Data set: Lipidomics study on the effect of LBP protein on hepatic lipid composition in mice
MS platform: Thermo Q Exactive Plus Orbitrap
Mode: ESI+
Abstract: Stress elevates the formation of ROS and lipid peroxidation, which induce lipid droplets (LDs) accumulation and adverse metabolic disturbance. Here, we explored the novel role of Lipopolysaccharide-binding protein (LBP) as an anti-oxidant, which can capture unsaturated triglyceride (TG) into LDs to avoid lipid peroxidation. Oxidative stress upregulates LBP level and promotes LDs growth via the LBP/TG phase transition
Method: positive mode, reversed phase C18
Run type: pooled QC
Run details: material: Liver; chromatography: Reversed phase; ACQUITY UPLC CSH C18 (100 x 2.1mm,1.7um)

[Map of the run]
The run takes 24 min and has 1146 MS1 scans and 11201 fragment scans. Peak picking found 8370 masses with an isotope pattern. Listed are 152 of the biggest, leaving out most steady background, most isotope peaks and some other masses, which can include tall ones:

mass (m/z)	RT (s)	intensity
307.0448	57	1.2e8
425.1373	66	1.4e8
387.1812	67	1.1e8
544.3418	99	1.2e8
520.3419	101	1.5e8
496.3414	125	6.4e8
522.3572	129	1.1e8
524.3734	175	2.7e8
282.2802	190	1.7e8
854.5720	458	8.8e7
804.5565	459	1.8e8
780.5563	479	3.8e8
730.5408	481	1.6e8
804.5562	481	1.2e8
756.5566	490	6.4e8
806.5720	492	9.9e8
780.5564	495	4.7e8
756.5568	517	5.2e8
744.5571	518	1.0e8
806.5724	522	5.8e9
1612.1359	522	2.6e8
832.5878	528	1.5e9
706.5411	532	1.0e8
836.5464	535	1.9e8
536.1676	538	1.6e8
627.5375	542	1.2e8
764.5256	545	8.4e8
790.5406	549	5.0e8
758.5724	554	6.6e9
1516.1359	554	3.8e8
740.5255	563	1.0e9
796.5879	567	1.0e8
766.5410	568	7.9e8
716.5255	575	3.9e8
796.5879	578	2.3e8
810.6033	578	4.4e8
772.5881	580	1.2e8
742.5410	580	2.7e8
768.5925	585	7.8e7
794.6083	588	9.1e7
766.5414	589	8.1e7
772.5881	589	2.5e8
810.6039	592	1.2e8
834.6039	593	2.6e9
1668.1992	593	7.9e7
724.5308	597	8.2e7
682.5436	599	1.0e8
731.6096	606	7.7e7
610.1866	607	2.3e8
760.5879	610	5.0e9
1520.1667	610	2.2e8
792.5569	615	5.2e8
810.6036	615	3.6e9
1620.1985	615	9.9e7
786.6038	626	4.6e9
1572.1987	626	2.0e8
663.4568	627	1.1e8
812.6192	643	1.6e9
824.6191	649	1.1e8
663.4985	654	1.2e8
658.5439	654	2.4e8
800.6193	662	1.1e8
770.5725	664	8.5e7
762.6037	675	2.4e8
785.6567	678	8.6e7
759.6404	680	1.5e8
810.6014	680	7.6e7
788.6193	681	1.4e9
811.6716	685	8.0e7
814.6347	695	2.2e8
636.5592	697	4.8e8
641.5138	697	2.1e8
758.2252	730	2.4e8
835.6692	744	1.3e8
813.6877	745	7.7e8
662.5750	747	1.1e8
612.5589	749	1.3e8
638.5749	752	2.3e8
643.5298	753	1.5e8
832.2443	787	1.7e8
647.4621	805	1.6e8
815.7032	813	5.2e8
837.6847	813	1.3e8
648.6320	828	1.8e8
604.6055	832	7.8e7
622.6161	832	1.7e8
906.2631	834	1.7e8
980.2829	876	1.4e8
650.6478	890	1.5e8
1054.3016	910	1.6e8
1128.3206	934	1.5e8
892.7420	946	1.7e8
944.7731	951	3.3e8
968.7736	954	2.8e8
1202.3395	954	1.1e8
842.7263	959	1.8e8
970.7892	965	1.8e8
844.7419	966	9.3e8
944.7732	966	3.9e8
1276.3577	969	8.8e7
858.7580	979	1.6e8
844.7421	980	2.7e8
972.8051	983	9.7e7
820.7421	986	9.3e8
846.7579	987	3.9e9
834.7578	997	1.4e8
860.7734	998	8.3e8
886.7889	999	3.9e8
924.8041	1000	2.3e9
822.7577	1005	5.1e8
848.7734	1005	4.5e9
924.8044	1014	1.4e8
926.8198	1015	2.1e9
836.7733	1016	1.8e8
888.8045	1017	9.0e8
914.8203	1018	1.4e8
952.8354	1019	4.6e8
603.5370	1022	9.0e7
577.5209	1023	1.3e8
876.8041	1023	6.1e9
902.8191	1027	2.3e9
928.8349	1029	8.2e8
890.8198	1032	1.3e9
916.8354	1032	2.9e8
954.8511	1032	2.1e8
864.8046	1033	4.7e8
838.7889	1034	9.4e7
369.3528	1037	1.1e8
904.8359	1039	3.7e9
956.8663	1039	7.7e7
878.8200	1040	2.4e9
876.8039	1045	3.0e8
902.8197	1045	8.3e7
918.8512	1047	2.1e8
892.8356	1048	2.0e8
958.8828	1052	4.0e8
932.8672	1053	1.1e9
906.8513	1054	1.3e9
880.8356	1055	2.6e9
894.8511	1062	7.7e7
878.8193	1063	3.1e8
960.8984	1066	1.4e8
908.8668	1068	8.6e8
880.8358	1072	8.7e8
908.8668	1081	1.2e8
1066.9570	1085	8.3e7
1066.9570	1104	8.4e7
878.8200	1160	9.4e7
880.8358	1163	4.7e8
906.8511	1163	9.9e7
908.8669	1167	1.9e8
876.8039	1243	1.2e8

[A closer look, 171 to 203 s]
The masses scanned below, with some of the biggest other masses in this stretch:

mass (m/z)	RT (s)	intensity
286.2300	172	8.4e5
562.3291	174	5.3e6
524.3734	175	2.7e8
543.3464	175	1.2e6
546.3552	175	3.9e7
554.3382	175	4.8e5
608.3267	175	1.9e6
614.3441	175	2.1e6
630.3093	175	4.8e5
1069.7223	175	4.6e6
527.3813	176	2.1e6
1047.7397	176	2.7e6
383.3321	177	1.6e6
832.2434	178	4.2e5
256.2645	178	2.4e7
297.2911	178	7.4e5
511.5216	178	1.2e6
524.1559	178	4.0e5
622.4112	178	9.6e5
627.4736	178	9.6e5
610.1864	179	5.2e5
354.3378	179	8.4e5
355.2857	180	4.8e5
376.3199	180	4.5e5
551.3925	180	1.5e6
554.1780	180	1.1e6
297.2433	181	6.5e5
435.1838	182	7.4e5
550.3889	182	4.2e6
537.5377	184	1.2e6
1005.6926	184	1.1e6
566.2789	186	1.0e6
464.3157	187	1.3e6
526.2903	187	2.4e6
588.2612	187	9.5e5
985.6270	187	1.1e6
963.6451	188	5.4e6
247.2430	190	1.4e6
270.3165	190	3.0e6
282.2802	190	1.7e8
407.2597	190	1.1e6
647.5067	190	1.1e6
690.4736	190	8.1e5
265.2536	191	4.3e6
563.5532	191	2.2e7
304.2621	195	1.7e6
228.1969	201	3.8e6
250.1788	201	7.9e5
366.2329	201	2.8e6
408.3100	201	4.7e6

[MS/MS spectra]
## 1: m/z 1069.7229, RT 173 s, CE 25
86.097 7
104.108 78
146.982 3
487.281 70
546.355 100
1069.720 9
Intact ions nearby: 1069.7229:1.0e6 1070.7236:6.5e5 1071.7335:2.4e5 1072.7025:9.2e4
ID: The ion is C52H108N2NaO14P2+. Estimated probability 0.99. Likely class: Glycerophospholipids.
Annotated peaks:
  1069.720 C52H108N2NaO14P2+ precursor
  104.108 C5H14NO+
  86.097 C5H12N+

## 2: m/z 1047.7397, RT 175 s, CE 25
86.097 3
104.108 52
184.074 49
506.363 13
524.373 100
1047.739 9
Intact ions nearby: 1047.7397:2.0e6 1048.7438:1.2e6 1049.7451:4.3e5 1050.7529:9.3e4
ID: The ion is C52H109N2O14P2+. Estimated probability 0.99. Likely class: Glycerophospholipids.
Annotated peaks:
  1047.739 C52H109N2O14P2+ precursor
  506.363 C26H53NO6P+
  184.074 C5H15NO4P+
  104.108 C5H14NO+

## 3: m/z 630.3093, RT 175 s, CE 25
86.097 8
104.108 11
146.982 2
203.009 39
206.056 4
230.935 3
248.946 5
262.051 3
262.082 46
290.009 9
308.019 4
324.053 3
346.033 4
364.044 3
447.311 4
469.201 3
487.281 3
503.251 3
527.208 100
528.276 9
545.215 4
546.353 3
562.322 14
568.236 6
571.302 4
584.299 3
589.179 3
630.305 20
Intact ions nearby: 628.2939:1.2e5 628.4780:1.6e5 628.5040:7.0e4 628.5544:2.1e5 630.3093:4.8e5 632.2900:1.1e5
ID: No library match. No formula scored well. Low-mass fragments fit 104.108 C5H14NO+, 86.097 C5H12N+.

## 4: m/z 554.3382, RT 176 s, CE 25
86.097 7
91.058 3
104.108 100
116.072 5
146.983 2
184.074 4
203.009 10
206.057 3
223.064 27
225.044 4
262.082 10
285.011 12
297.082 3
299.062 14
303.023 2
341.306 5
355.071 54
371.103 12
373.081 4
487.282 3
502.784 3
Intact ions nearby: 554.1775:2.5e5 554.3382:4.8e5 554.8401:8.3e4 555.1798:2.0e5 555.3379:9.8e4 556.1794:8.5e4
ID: Reads as siloxane background ion. Estimated probability 0.95.

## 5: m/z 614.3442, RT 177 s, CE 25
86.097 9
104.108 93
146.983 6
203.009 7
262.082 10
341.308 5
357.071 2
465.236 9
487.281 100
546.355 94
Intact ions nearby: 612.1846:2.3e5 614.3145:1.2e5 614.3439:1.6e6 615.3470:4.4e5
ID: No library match. No formula scored well. Low-mass fragments fit 104.108 C5H14NO+, 86.097 C5H12N+. Possible markers: 104.108 (choline).

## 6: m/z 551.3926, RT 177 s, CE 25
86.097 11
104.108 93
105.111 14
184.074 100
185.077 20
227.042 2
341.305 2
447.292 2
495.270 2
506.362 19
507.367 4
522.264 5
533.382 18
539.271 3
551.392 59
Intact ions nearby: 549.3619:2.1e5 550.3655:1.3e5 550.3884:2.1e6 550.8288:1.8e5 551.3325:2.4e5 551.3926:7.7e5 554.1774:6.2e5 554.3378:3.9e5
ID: A weak lead: LPC 20:1, C28H56NO7P, [M+H]+. What was isolated is the M+1 isotope of that ion. Estimated probability 0.52.

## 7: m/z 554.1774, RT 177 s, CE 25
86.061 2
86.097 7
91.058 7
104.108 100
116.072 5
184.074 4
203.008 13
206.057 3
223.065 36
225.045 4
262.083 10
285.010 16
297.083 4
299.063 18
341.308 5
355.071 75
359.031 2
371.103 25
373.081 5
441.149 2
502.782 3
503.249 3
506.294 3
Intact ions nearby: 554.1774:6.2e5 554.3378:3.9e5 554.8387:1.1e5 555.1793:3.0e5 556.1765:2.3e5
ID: Reads as siloxane background ion. Estimated probability 0.95.

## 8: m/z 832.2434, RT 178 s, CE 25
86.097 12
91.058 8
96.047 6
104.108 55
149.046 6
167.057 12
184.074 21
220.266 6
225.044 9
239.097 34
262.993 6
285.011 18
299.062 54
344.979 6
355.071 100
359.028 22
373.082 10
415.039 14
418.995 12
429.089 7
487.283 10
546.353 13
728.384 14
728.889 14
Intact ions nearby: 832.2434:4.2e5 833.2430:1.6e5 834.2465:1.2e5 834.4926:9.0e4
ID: Reads as siloxane background ion. Estimated probability 0.95.

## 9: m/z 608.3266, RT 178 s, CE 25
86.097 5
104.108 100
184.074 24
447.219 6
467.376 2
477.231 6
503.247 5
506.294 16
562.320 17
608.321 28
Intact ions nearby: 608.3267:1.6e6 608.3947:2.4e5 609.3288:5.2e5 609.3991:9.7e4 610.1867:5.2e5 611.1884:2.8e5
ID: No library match. No formula scored well. Low-mass fragments fit 104.108 C5H14NO+, 86.097 C5H12N+. Possible markers: 104.108 (choline).

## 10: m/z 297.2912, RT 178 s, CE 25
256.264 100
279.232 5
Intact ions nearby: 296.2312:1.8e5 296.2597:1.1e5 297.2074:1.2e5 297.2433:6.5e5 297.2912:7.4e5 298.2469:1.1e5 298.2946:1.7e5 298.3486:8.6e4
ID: Best ion formula, uncertain: C18H37N2O+. Estimated probability 0.72. The spectrum may be mixed.
Annotated peaks:
  256.264 C16H34NO+ (loss of C2H3N)

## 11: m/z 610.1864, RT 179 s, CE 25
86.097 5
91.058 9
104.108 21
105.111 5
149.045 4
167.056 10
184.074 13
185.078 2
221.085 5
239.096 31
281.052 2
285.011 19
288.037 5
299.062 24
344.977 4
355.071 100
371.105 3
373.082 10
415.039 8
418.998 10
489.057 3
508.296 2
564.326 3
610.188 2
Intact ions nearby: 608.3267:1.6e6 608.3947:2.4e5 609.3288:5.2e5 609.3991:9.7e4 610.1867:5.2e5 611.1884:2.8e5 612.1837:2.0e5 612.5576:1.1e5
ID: Reads as siloxane background ion. Estimated probability 0.95.

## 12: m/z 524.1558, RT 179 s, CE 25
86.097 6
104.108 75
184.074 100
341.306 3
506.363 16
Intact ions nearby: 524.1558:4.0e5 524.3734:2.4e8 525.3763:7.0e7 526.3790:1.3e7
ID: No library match. Formula candidates: C25H27NNaO10+, score 0.18. Low-mass fragments fit 104.108 C5H14NO+, 86.097 C5H12N+. Possible markers: 104.108 (choline). The spectrum may be mixed.

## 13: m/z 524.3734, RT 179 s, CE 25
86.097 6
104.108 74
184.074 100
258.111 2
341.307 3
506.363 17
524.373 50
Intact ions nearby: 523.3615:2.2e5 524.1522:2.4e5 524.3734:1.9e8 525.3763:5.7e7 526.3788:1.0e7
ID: [M+H]+ of LPC 18:0, C26H54NO7P (rule-based lipid annotation).
Annotated peaks:
  524.373 C26H55NO7P+ precursor
  506.363 C26H53NO6P+ (loss of H2O)
  184.074 C5H15NO4P+
  104.108 C5H14NO+
  86.097 C5H12N+

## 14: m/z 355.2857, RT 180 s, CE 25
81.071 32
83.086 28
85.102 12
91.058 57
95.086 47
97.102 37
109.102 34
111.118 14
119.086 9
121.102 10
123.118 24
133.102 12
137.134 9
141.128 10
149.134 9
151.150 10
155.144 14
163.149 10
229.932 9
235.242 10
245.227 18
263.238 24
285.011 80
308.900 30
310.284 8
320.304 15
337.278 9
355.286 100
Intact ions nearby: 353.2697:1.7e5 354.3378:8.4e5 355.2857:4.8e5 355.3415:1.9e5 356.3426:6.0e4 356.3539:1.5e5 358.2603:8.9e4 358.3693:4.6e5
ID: Best ion formula, uncertain: C21H39O4+. Estimated probability 0.87.
Annotated peaks:
  355.286 C21H39O4+ precursor
  337.278 C21H37O3+ (loss of H2O)
  263.238 C18H31O+ (loss of C3H8O3)
  245.227 C18H29+
  163.149 C12H19+
  155.144 C10H19O+
  151.150 C11H19+
  149.134 C11H17+
  141.128 C9H17O+
  137.134 C10H17+
  133.102 C10H13+
  123.118 C9H15+
  121.102 C9H13+
  119.086 C9H11+
  111.118 C8H15+
  109.102 C8H13+
  97.102 C7H13+
  95.086 C7H11+
  85.102 C6H13+
  83.086 C6H11+
  81.071 C6H9+

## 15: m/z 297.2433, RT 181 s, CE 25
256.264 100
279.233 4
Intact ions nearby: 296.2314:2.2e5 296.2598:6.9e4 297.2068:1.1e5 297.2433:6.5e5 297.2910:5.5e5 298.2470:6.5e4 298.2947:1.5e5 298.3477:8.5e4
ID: Best ion formula, uncertain: C18H33O3+. This scan alone may not settle the call. Much of the strong signal is not assigned to this ion. The spectrum may be mixed.

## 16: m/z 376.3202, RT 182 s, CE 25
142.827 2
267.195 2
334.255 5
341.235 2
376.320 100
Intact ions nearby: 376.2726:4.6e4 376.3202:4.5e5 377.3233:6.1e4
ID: The ion is C22H43NNaO2+. Another ion of the same compound would help confirm this.

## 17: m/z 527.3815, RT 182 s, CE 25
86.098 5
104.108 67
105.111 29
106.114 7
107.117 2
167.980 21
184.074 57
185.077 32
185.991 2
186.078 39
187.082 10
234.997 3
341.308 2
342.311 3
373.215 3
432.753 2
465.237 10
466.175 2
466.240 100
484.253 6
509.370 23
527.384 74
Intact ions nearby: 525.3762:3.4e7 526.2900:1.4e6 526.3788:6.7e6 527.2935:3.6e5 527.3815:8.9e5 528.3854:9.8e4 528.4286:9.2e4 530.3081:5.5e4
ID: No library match. No formula scored well. Low-mass fragments fit 104.108 C5H14NO+, 86.098 C5H12N+. Possible markers: 104.108 (choline).

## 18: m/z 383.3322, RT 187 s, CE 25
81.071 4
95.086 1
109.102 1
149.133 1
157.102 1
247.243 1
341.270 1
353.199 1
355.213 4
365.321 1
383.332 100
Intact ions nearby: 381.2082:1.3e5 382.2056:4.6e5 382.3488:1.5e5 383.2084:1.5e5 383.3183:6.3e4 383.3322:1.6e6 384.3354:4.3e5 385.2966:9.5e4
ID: The ion is C27H43O+. This scan alone may not settle the call.

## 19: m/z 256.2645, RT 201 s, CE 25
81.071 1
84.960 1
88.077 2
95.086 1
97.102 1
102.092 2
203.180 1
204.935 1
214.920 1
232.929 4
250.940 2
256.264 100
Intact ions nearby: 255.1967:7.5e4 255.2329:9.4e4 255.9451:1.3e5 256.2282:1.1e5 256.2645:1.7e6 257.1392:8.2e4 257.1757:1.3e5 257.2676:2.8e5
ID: The ion is C16H34NO+. This scan alone may not settle the call.

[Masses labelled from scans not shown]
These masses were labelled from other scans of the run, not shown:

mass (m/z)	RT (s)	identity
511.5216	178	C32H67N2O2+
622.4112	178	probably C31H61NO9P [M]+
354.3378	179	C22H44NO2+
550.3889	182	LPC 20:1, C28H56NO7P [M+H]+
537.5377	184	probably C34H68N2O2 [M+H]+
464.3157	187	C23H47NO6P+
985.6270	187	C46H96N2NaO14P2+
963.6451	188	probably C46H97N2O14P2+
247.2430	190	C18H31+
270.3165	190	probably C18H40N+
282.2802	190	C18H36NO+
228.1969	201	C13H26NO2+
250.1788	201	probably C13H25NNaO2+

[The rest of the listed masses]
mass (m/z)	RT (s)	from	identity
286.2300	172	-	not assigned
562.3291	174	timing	probably [M+K]+ of the molecule that gives 524.3734 (LPC 18:0)
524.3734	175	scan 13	LPC 18:0, C26H54NO7P [M+H]+
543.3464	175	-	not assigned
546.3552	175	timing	probably [M+Na]+ of the molecule that gives 524.3734 (LPC 18:0)
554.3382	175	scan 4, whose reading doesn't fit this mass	not assigned
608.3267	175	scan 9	not assigned
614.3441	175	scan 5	not assigned
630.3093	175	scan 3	not assigned
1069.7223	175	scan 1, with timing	probably [2M+Na]+ of the molecule that gives 524.3734 (LPC 18:0)
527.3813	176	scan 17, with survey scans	probably an isotope peak of 524.3734
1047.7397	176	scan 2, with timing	probably [2M+H]+ of the molecule that gives 524.3734 (LPC 18:0)
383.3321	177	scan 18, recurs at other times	probably C27H43O+ (perhaps background, or a peak's tail)
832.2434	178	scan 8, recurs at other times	probably a siloxane background ion (perhaps background, or a peak's tail)
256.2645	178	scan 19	probably C16H34NO+
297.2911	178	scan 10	tentatively C18H37N2O+ (the spectrum may be mixed)
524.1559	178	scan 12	not assigned
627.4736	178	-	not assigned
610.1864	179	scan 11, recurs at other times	probably a siloxane background ion (perhaps background, or a peak's tail)
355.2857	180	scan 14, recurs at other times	tentatively C21H39O4+ (perhaps background, or a peak's tail)
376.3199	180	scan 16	probably C22H43NNaO2+
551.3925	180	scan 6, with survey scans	probably an isotope peak of 550.3889
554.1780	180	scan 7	probably a siloxane background ion
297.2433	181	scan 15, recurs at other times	tentatively C18H33O3+ (the spectrum may be mixed) (perhaps background, or a peak's tail)
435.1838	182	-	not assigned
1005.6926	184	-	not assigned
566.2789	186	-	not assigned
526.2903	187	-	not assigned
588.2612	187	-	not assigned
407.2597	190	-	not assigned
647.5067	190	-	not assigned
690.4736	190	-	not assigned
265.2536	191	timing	probably [M+H-NH3]+ of the molecule that gives 282.2802 (C18H35NO)
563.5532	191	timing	probably [2M+H]+ of the molecule that gives 282.2802 (C18H35NO)
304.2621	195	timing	probably [M+Na]+ of the molecule that gives 282.2802 (C18H35NO)
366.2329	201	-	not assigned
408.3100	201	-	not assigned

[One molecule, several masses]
- At 175 s, 5 masses probably come from one molecule, LPC 18:0 (C26H54NO7P): 524.3734 [M+H]+, 546.3552 [M+Na]+, 562.3291 [M+K]+, 1047.7397 [2M+H]+ and 1069.7223 [2M+Na]+.
- At 190 s, 4 masses probably come from one molecule, C18H35NO: 282.2802 [M+H]+, 304.2621 [M+Na]+, 563.5532 [2M+H]+ and 265.2536 [M+H-NH3]+.